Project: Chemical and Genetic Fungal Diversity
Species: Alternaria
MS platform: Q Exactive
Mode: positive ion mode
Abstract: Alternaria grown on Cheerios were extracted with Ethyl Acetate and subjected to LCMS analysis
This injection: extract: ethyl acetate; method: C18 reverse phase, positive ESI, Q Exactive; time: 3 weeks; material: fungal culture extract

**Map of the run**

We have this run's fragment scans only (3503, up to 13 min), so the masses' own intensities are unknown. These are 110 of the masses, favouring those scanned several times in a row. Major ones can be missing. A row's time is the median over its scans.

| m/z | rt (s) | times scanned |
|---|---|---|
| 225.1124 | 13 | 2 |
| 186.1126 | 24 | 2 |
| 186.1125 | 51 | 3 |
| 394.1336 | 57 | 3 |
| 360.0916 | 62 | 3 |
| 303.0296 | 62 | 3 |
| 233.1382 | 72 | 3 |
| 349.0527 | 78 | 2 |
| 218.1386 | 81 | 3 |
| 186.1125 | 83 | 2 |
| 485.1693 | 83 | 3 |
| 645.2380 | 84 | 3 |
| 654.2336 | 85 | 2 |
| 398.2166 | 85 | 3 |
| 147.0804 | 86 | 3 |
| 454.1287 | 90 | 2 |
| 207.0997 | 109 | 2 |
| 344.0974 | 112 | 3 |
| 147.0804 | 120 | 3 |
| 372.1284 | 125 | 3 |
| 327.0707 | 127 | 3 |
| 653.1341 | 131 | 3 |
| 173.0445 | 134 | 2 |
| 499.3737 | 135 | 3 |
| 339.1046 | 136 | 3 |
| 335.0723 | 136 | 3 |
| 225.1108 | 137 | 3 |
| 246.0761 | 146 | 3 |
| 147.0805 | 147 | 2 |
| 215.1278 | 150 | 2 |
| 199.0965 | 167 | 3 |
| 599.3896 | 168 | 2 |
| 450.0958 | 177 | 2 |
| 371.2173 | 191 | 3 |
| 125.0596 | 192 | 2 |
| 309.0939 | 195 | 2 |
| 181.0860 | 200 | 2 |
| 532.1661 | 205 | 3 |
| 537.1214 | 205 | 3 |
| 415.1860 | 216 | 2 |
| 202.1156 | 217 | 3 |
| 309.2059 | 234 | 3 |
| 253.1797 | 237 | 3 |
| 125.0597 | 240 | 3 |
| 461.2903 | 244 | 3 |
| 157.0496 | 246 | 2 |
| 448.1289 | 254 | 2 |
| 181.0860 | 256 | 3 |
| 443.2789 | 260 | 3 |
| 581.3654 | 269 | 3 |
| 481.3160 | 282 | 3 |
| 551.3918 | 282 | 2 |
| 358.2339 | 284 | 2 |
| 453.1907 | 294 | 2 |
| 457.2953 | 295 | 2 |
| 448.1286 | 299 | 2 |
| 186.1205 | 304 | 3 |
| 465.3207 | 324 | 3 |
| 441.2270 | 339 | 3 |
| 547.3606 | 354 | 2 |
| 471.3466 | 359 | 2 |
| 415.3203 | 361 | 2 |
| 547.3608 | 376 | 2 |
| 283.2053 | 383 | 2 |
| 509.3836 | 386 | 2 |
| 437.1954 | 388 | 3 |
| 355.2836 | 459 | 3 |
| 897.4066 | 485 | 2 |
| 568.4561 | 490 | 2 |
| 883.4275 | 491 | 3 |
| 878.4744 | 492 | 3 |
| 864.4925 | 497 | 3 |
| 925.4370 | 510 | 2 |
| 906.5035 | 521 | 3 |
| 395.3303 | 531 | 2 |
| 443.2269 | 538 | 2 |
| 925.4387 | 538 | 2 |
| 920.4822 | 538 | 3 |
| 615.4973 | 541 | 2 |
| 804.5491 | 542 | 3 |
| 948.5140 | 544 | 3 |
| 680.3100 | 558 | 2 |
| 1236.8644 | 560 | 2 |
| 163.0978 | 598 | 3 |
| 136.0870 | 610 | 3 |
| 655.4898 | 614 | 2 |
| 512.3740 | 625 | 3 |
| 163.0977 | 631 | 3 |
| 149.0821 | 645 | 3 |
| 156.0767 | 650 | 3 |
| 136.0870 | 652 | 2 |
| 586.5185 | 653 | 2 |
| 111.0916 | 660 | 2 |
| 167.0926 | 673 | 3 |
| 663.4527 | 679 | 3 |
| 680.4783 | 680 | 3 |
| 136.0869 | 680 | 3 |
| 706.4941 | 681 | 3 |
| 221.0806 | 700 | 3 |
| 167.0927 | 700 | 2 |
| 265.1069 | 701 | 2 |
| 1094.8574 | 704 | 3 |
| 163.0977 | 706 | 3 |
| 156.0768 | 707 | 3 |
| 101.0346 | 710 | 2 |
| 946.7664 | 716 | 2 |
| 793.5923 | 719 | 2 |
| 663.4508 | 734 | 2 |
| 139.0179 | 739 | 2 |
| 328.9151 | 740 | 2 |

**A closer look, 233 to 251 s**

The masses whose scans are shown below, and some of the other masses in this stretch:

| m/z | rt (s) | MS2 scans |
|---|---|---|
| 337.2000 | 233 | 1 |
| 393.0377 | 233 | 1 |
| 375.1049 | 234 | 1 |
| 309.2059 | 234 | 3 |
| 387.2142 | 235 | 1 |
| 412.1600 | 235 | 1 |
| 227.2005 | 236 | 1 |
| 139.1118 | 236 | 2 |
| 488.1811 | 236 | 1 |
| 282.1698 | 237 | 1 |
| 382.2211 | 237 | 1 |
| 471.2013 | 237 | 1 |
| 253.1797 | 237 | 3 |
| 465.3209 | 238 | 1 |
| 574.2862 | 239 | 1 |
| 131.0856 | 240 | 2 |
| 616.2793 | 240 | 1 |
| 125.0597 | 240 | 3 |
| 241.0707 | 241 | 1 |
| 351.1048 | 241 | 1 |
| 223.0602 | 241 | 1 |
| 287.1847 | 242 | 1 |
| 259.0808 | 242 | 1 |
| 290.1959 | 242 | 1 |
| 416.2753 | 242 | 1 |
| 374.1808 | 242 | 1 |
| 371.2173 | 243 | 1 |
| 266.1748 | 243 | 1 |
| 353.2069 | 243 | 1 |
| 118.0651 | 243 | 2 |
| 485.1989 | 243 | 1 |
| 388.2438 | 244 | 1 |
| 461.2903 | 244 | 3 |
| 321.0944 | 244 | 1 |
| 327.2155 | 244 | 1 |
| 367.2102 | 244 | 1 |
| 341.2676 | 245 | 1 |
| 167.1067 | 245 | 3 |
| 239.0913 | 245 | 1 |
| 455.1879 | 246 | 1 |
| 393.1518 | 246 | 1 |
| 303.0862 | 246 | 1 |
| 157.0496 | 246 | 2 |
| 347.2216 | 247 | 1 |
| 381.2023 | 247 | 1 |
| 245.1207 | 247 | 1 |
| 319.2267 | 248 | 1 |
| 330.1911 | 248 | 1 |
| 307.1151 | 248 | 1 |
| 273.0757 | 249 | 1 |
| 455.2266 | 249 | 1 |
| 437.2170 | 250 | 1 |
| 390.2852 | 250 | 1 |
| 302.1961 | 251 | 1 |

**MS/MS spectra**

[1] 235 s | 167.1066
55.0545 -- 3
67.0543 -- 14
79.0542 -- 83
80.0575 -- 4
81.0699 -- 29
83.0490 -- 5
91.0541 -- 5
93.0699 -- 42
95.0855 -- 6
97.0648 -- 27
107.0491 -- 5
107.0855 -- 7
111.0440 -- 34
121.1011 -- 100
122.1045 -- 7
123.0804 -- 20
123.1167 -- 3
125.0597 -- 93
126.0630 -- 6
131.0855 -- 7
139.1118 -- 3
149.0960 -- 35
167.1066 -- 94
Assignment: The ion is C10H15O2+.
Annotated peaks:
  67.0543: C5H7+
  79.0542: C6H7+
  81.0699: C6H9+
  83.0490: C5H7O+
  91.0541: C7H7+
  93.0699: C7H9+
  95.0855: C7H11+
  97.0648: C6H9O+
  107.0491: C7H7O+
  107.0855: C8H11+
  111.0440: C6H7O2+
  123.0804: C8H11O+
  125.0597: C7H9O2+
  131.0855: C10H11+
  149.0960: C10H13O+
  167.1066: C10H15O2+ precursor

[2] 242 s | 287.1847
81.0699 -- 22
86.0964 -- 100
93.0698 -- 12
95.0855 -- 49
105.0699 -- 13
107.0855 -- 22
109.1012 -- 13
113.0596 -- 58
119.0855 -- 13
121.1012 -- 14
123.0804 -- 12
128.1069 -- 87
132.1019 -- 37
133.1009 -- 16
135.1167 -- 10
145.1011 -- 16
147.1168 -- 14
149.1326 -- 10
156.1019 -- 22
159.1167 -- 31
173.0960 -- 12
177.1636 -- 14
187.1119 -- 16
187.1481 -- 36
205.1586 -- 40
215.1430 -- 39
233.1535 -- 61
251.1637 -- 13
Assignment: Losses from the precursor: 2 H2O to 251.1637, 3 H2O to 233.1535. Low-mass fragments fit 149.1326 C11H17+, 147.1168 C11H15+, 145.1011 C11H13+, 135.1167 C10H15+, 128.1069 C7H14NO+, 123.0804 C8H11O+, 119.0855 C9H11+, 113.0596 C6H9O2+, 109.1012 C8H13+, 107.0855 C8H11+, 105.0699 C8H9+, 95.0855 C7H11+, 93.0698 C7H9+, 86.0964 C5H12N+, 81.0699 C6H9+. No formula scored well. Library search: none.

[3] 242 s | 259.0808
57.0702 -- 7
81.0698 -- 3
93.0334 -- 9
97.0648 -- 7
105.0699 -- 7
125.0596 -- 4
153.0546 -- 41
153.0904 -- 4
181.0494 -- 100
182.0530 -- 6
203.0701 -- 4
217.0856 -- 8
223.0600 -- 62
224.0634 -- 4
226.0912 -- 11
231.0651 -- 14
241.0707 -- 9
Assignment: C11H15O7+; most likely C11H14O7 as [M+H]+. No structure assigned.
Annotated peaks:
  57.0702: C4H9+
  93.0334: C6H5O+
  97.0648: C6H9O+
  105.0699: C8H9+
  153.0546: C8H9O3+
  181.0494: C9H9O4+
  223.0600: C11H11O5+
  241.0707: C11H13O6+

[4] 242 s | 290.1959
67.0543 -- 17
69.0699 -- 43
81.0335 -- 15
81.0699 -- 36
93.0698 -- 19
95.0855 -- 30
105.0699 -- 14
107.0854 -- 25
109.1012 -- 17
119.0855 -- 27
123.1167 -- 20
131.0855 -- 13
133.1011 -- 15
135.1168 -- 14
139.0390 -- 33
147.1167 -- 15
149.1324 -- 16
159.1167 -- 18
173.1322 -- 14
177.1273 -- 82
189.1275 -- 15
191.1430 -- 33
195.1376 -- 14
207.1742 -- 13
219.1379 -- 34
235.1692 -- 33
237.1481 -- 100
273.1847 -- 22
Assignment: C14H28NO5+; most likely C14H24O5 as [M+NH4]+. No structure assigned.
Annotated peaks:
  67.0543: C5H7+
  69.0699: C5H9+
  81.0335: C5H5O+
  81.0699: C6H9+
  93.0698: C7H9+
  95.0855: C7H11+
  105.0699: C8H9+
  107.0854: C8H11+
  109.1012: C8H13+
  119.0855: C9H11+
  123.1167: C9H15+
  131.0855: C10H11+
  133.1011: C10H13+
  135.1168: C10H15+
  139.0390: C7H7O3+
  147.1167: C11H15+
  149.1324: C11H17+
  159.1167: C12H15+
  173.1322: C13H17+
  177.1273: C12H17O+
  189.1275: C13H17O+
  191.1430: C13H19O+
  195.1376: C12H19O2+
  219.1379: C14H19O2+
  237.1481: C14H21O3+

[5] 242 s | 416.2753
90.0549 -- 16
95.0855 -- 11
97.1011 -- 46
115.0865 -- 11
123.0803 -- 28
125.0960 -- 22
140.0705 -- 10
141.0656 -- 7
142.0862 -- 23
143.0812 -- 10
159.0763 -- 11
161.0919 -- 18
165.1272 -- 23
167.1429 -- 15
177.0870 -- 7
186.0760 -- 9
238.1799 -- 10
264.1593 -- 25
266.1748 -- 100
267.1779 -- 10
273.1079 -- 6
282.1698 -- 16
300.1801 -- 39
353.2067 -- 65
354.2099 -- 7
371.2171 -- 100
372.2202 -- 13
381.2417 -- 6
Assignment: Losses from the precursor: C2H7N to 371.2171. Low-mass fragments fit 167.1429 C11H19O+, 165.1272 C11H17O+, 161.0919 C6H13N2O3+, 159.0763 C6H11N2O3+, 143.0812 C6H11N2O2+, 142.0862 C7H12NO2+, 141.0656 C6H9N2O2+, 140.0705 C7H10NO2+, 125.0960 C8H13O+, 123.0803 C8H11O+, 115.0865 C5H11N2O+, 97.1011 C7H13+, 95.0855 C7H11+, 90.0549 C3H8NO2+. Formula candidates: C20H38N3O6+, score 0.49. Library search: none.

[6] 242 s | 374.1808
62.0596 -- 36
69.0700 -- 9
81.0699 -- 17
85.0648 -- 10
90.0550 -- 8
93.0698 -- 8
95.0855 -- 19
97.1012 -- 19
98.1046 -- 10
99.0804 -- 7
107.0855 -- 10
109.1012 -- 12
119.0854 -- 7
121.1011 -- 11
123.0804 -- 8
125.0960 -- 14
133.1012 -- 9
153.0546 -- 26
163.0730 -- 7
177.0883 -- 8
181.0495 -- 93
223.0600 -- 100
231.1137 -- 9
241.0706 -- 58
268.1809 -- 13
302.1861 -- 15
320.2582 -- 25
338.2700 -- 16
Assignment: Low-mass fragments fit 153.0546 C8H9O3+, 133.1012 C10H13+, 125.0960 C8H13O+, 123.0804 C8H11O+, 119.0854 C9H11+, 109.1012 C8H13+, 107.0855 C8H11+, 99.0804 C6H11O+, 97.1012 C7H13+, 95.0855 C7H11+, 93.0698 C7H9+, 90.0550 C3H8NO2+, 85.0648 C5H9O+, 81.0699 C6H9+, 69.0700 C5H9+, 62.0596 C2H8NO+. Formula candidates: C17H28NO8+, score 0.25. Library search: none.

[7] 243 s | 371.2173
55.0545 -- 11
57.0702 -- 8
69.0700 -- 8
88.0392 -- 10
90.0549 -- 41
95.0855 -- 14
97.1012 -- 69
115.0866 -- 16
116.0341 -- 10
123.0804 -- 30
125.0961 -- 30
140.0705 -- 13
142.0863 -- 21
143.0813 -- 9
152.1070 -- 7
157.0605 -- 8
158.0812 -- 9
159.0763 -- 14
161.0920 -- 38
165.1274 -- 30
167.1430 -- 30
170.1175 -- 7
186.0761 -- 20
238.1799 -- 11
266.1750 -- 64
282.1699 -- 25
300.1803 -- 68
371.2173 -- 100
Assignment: The ion is C18H31N2O6+. Another ion of the same compound would help confirm this.
Annotated peaks:
  55.0545: C4H7+
  57.0702: C4H9+
  69.0700: C5H9+
  88.0392: C3H6NO2+
  90.0549: C3H8NO2+
  95.0855: C7H11+
  97.1012: C7H13+
  115.0866: C5H11N2O+
  116.0341: C4H6NO3+
  123.0804: C8H11O+
  125.0961: C8H13O+
  140.0705: C7H10NO2+
  142.0863: C7H12NO2+
  143.0813: C6H11N2O2+
  152.1070: C9H14NO+
  157.0605: C6H9N2O3+
  158.0812: C7H12NO3+
  159.0763: C6H11N2O3+
  161.0920: C6H13N2O3+
  165.1274: C11H17O+
  167.1430: C11H19O+
  170.1175: C9H16NO2+
  186.0761: C8H12NO4+
  238.1799: C14H24NO2+
  266.1750: C15H24NO3+
  282.1699: C15H24NO4+
  300.1803: C15H26NO5+
  371.2173: C18H31N2O6+ precursor

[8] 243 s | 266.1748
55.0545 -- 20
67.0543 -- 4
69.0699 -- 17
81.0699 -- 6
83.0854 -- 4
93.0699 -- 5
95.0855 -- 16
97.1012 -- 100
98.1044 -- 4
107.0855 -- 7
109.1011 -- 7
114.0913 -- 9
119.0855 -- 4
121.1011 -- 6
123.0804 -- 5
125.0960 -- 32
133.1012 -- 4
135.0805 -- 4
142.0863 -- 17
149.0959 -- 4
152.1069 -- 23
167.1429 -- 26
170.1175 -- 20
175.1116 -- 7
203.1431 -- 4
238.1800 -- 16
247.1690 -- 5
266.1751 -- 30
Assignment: The ion is C15H24NO3+.
Annotated peaks:
  55.0545: C4H7+
  67.0543: C5H7+
  69.0699: C5H9+
  81.0699: C6H9+
  93.0699: C7H9+
  95.0855: C7H11+
  97.1012: C7H13+
  107.0855: C8H11+
  109.1011: C8H13+
  114.0913: C6H12NO+
  119.0855: C9H11+
  123.0804: C8H11O+
  125.0960: C8H13O+
  133.1012: C10H13+
  142.0863: C7H12NO2+
  149.0959: C10H13O+
  152.1069: C9H14NO+
  167.1429: C11H19O+
  170.1175: C9H16NO2+
  175.1116: C12H15O+
  203.1431: C14H19O+
  238.1800: C14H24NO2+
  266.1751: C15H24NO3+ precursor

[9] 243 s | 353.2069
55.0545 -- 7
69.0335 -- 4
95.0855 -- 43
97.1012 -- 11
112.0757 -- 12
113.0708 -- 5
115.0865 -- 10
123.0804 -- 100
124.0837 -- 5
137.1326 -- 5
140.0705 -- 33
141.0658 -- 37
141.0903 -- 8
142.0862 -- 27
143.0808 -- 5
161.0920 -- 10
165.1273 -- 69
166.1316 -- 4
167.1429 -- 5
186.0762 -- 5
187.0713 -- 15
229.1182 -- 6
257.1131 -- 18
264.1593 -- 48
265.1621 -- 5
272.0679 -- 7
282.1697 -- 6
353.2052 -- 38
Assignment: The ion is C18H29N2O5+.
Annotated peaks:
  55.0545: C4H7+
  69.0335: C4H5O+
  95.0855: C7H11+
  97.1012: C7H13+
  112.0757: C6H10NO+
  113.0708: C5H9N2O+
  115.0865: C5H11N2O+
  123.0804: C8H11O+
  137.1326: C10H17+
  140.0705: C7H10NO2+
  141.0658: C6H9N2O2+
  141.0903: C8H13O2+
  142.0862: C7H12NO2+
  143.0808: C6H11N2O2+
  161.0920: C6H13N2O3+
  165.1273: C11H17O+
  167.1429: C11H19O+
  186.0762: C8H12NO4+
  187.0713: C7H11N2O4+
  229.1182: C10H17N2O4+
  257.1131: C11H17N2O5+
  264.1593: C15H22NO3+
  282.1697: C15H24NO4+
  353.2052: C18H29N2O5+ precursor

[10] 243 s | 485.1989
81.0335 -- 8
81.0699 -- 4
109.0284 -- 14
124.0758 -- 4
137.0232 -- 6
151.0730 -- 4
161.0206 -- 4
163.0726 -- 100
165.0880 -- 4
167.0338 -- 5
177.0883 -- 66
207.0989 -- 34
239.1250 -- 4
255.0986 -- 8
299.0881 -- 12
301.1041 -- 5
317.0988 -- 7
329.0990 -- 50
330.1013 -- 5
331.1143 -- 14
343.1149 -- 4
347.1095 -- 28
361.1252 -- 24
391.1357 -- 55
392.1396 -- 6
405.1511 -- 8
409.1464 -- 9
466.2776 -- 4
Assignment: Low-mass fragments fit 109.0284 C6H5O2+, 81.0335 C5H5O+. No formula scored well. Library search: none.

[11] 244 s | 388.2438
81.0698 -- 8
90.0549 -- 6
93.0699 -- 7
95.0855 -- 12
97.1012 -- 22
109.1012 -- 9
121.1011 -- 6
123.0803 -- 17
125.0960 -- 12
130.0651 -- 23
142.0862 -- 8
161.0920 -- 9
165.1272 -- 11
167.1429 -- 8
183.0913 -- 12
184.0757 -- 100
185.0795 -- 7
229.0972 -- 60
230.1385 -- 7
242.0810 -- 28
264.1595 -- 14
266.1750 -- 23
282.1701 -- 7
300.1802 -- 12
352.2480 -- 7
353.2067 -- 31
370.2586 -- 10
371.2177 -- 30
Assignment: Formula C18H33N3O6 ([M+H]+), rings plus double bonds: 4. No structure assigned.
Annotated peaks:
  81.0698: C6H9+
  90.0549: C3H8NO2+
  93.0699: C7H9+
  95.0855: C7H11+
  97.1012: C7H13+
  109.1012: C8H13+
  123.0803: C8H11O+
  125.0960: C8H13O+
  130.0651: C9H8N+
  142.0862: C7H12NO2+
  161.0920: C6H13N2O3+
  165.1272: C11H17O+
  167.1429: C11H19O+
  183.0913: C12H11N2+
  184.0757: C12H10NO+
  230.1385: C11H20NO4+
  264.1595: C15H22NO3+
  266.1750: C15H24NO3+
  282.1701: C15H24NO4+
  300.1802: C15H26NO5+
  353.2067: C18H29N2O5+
  371.2177: C18H31N2O6+

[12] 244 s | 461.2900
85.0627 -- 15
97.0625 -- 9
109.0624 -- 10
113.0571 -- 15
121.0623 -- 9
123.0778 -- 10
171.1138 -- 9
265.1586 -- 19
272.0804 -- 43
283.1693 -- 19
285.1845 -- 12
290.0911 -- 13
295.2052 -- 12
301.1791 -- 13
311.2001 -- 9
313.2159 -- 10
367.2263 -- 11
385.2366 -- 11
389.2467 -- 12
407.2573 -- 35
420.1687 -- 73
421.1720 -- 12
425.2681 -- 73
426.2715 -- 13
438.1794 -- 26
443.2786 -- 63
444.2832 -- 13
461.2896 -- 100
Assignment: The ion is C27H41O6+.

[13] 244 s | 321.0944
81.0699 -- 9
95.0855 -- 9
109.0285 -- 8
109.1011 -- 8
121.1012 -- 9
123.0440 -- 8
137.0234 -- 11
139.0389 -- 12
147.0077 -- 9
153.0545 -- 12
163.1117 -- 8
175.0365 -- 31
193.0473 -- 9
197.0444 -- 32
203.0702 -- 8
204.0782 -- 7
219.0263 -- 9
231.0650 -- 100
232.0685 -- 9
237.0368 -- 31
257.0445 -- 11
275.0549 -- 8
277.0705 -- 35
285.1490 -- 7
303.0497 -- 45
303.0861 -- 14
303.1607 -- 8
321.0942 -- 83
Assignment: Ion formula probably C14H18NaO7+.
Structure candidates for C14H18O7 [M+Na]+, most likely first:
  CCOC(=O)C(O)(C(=O)OCC)c1cc(O)cc(OC)c1 0.21
  something else 0.79
Annotated peaks:
  81.0699: C6H9+
  95.0855: C7H11+
  109.0285: C6H5O2+
  109.1011: C8H13+
  123.0440: C7H7O2+
  137.0234: C7H5O3+
  139.0389: C7H7O3+
  153.0545: C8H9O3+
  163.1117: C11H15O+
  175.0365: C8H8NaO3+
  193.0473: C8H10NaO4+
  197.0444: C9H9O5+
  203.0702: C12H11O3+
  219.0263: C9H8NaO5+
  231.0650: C13H11O4+
  237.0368: C9H10NaO6+
  321.0942: C14H18NaO7+ precursor

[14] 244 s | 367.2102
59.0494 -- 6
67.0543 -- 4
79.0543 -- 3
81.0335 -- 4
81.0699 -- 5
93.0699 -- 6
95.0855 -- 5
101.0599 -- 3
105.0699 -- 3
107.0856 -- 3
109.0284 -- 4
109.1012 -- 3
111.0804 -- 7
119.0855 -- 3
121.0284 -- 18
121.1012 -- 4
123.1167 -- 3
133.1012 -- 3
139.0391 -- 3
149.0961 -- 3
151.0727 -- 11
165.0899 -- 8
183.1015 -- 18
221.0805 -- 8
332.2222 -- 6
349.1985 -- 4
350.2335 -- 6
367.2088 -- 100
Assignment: Low-mass fragments fit 149.0961 C10H13O+, 139.0391 C7H7O3+, 133.1012 C10H13+, 123.1167 C9H15+, 119.0855 C9H11+, 111.0804 C7H11O+, 109.1012 C8H13+, 109.0284 C6H5O2+, 107.0856 C8H11+, 105.0699 C8H9+, 101.0599 C5H9O2+, 95.0855 C7H11+, 93.0699 C7H9+, 81.0699 C6H9+, 81.0335 C5H5O+, 79.0543 C6H7+, 67.0543 C5H7+, 59.0494 C3H7O+. No formula scored well. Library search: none.

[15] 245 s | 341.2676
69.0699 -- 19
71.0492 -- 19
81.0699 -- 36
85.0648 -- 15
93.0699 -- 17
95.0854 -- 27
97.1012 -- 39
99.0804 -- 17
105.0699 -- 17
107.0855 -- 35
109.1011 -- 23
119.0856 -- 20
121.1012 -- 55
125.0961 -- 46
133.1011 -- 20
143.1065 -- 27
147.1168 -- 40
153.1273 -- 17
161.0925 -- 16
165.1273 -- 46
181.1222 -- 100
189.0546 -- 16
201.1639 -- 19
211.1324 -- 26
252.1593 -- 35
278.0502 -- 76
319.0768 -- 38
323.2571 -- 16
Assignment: Losses from the precursor: H2O to 323.2571. Low-mass fragments fit 165.1273 C11H17O+, 153.1273 C10H17O+, 143.1065 C8H15O2+, 133.1011 C10H13+, 125.0961 C8H13O+, 119.0856 C9H11+, 109.1011 C8H13+, 107.0855 C8H11+, 105.0699 C8H9+, 99.0804 C6H11O+, 97.1012 C7H13+, 95.0854 C7H11+, 93.0699 C7H9+, 85.0648 C5H9O+, 81.0699 C6H9+, 71.0492 C4H7O+, 69.0699 C5H9+. No formula scored well. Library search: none.

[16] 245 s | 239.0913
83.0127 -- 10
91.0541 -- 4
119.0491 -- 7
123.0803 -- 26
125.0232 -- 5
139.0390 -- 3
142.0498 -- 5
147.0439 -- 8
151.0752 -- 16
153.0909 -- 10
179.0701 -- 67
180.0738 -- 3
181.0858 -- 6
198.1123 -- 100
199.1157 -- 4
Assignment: C12H15O5+; most likely C12H14O5 as [M+H]+. No structure assigned. Likely class: Pyrans.
Structure candidates for C12H14O5 [M+H]+, most likely first:
  8-Acetoxy pestalopyrone, COc1cc(C(C)=CCOC(C)=O)oc(=O)c1 0.05
  Methyl convolvulopyrone, COC(=O)C(C)=Cc1cc(OC)c(C)c(=O)o1 0.04
  CC(=O)OCC=C(C)c1cc(O)c(C)c(=O)o1 (in silico) 0.03
  something else 0.88
Annotated peaks:
  83.0127: C4H3O2+
  91.0541: C7H7+
  119.0491: C8H7O+
  123.0803: C8H11O+
  125.0232: C6H5O3+
  147.0439: C9H7O2+
  151.0752: C9H11O2+
  153.0909: C9H13O2+
  179.0701: C10H11O3+
  181.0858: C10H13O3+

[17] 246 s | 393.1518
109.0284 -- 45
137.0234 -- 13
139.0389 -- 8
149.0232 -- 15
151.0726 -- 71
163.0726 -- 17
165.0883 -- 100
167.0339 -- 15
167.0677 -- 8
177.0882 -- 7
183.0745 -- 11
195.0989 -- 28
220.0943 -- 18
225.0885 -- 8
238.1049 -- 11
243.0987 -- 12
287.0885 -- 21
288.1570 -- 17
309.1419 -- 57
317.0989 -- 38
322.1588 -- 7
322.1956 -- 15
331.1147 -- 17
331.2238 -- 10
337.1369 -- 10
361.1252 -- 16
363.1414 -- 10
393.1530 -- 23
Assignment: Losses from the precursor: CH2O to 363.1414, CH4O to 361.1252. Low-mass fragments fit 139.0389 C7H7O3+, 109.0284 C6H5O2+. No formula scored well. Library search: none.

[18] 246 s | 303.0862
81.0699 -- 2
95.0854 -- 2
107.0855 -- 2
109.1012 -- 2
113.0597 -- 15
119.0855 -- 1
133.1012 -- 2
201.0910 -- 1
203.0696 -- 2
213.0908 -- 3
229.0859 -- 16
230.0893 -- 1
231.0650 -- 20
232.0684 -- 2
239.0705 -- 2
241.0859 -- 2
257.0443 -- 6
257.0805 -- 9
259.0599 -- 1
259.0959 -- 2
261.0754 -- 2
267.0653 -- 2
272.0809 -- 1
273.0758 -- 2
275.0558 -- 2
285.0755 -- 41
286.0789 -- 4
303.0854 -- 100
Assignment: C16H15O6+; most likely C16H14O6 as [M+H]+. No structure assigned.
Annotated peaks:
  81.0699: C6H9+
  113.0597: C6H9O2+
  213.0908: C14H13O2+
  229.0859: C14H13O3+
  231.0650: C13H11O4+
  241.0859: C15H13O3+
  257.0443: C14H9O5+
  257.0805: C15H13O4+
  259.0959: C15H15O4+
  261.0754: C14H13O5+
  267.0653: C16H11O4+
  273.0758: C15H13O5+
  275.0558: C14H11O6+
  285.0755: C16H13O5+
  303.0854: C16H15O6+ precursor

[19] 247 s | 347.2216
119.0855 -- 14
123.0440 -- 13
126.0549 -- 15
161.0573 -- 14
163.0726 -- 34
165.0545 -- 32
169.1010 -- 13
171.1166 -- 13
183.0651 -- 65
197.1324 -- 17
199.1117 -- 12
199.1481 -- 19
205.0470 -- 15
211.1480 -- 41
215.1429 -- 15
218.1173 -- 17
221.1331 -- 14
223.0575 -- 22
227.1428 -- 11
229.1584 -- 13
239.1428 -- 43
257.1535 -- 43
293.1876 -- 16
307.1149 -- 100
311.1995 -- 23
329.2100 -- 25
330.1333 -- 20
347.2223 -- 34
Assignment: The ion is C21H31O4+.
Structure candidates, most likely first:
  CC12CCC3C(C1CCC2=O)C1(CC2CC(=O)CCC23C)OCCO1 as [M+H]+ 0.04
  formebolone m, CC12C=C(CO)C(=O)C=C1CCC1C2C(O)CC2(C)C1CCC2(C)O as [M+H]+ 0.04
  Insignin A, CC(=O)C1COC(O)C2(O)C3CC=C4CC(O)CCC4(C)C3CCC12C as [M+H-H2O]+ 0.03
  something else 0.89
Annotated peaks:
  119.0855: C9H11+
  123.0440: C7H7O2+
  165.0545: C9H9O3+
  169.1010: C13H13+
  171.1166: C13H15+
  183.0651: C9H11O4+
  197.1324: C15H17+
  199.1117: C14H15O+
  199.1481: C15H19+
  211.1480: C16H19+
  215.1429: C15H19O+
  227.1428: C16H19O+
  229.1584: C16H21O+
  257.1535: C17H21O2+
  311.1995: C21H27O2+
  329.2100: C21H29O3+
  347.2223: C21H31O4+ precursor

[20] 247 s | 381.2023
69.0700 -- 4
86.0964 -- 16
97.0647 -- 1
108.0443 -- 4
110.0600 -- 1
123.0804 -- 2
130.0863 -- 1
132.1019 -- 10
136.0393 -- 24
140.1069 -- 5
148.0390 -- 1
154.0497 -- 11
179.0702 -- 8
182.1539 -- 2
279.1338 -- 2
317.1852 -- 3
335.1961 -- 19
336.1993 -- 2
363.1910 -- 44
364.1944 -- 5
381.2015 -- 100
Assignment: Ion formula probably C19H29N2O6+. A better scan would help confirm this.
Annotated peaks:
  69.0700: C5H9+
  86.0964: C5H12N+
  108.0443: C6H6NO+
  132.1019: C6H14NO2+
  136.0393: C7H6NO2+
  140.1069: C8H14NO+
  154.0497: C7H8NO3+
  179.0702: C10H11O3+
  182.1539: C11H20NO+
  279.1338: C14H19N2O4+
  317.1852: C18H25N2O3+
  335.1961: C18H27N2O4+
  363.1910: C19H27N2O5+
  381.2015: C19H29N2O6+ precursor

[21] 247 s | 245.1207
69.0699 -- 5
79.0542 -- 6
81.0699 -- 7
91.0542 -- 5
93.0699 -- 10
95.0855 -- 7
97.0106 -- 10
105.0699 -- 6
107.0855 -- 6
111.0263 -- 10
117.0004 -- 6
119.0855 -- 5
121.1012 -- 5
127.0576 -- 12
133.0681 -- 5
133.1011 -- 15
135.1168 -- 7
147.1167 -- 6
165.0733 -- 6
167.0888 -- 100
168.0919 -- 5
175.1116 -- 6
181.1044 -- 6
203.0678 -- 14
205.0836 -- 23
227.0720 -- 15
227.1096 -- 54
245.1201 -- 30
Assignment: The ion is C12H21O3S+.
Annotated peaks:
  69.0699: C5H9+
  79.0542: C6H7+
  81.0699: C6H9+
  91.0542: C7H7+
  93.0699: C7H9+
  95.0855: C7H11+
  97.0106: C5H5S+
  105.0699: C8H9+
  107.0855: C8H11+
  111.0263: C6H7S+
  117.0004: C4H5O2S+
  119.0855: C9H11+
  127.0576: C7H11S+
  133.0681: C6H13OS+
  133.1011: C10H13+
  135.1168: C10H15+
  147.1167: C11H15+
  165.0733: C10H13S+
  167.0888: C10H15S+
  175.1116: C12H15O+
  181.1044: C11H17S+
  227.1096: C12H19O2S+
  245.1201: C12H21O3S+ precursor

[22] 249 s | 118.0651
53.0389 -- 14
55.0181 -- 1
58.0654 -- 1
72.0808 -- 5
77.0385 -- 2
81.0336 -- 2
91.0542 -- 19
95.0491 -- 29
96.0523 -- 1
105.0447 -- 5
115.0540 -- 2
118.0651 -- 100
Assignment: The ion is C8H8N+.

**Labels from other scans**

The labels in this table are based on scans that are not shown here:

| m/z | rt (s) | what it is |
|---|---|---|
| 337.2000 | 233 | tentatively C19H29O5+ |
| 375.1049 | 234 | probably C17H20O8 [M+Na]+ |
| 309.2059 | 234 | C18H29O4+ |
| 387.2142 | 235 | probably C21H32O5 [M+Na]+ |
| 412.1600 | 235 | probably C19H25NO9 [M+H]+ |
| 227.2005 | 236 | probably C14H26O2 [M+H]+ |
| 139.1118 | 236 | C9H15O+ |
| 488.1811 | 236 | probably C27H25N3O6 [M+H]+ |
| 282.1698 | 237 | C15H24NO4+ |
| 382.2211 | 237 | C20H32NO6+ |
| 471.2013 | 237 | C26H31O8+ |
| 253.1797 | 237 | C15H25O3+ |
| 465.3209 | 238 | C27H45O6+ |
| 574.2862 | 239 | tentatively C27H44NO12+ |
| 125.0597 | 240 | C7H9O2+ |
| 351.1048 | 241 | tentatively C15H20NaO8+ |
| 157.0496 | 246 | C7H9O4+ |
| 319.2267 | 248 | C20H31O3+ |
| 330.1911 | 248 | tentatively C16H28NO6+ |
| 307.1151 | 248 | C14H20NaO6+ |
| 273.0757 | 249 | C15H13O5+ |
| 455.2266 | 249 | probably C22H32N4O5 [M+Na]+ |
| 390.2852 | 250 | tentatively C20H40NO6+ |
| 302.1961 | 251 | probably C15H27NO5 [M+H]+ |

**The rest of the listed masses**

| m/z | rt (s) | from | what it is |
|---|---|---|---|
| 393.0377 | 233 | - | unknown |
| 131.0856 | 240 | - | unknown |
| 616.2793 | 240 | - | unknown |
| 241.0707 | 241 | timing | probably [M+H-H2O]+ of the molecule that gives 259.0808 (C11H14O7) |
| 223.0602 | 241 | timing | probably [M+H-2H2O]+ of the molecule that gives 259.0808 (C11H14O7) |
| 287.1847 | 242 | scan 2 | unknown |
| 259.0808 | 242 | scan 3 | probably C11H14O7 [M+H]+ |
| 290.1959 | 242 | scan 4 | probably C14H24O5 [M+NH4]+ |
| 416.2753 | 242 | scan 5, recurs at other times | unknown (perhaps background, or a peak's tail) |
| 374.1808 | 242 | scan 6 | unknown |
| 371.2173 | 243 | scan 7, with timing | probably [M+H-NH3]+ of the molecule that gives 388.2438 (C18H33N3O6) |
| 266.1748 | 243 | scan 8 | C15H24NO3+ |
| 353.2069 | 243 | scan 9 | C18H29N2O5+ |
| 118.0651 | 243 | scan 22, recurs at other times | probably C8H8N+ (perhaps background, or a peak's tail) |
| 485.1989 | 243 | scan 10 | unknown |
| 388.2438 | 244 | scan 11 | probably C18H33N3O6 [M+H]+ |
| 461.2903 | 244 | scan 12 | probably C27H41O6+ |
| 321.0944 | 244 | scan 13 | tentatively C14H18NaO7+ |
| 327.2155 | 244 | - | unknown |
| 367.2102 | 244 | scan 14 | unknown |
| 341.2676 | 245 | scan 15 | unknown |
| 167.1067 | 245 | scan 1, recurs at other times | C10H15O2+ (perhaps background, or a peak's tail) |
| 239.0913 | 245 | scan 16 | probably C12H14O5 [M+H]+ |
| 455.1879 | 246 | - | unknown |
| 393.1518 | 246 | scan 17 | unknown |
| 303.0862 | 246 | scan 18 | probably C16H14O6 [M+H]+ |
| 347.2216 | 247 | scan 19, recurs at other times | C21H31O4+ (perhaps background, or a peak's tail) |
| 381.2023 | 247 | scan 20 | tentatively C19H29N2O6+ |
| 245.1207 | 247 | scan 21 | C12H21O3S+ |
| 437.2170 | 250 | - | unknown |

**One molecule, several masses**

- At 242 s, 3 masses probably come from one molecule, C11H14O7: 259.0808 [M+H]+, 241.0707 [M+H-H2O]+ and 223.0602 [M+H-2H2O]+.
- At 244 s, 2 masses probably come from one molecule, C18H33N3O6: 388.2438 [M+H]+ and 371.2173 [M+H-NH3]+.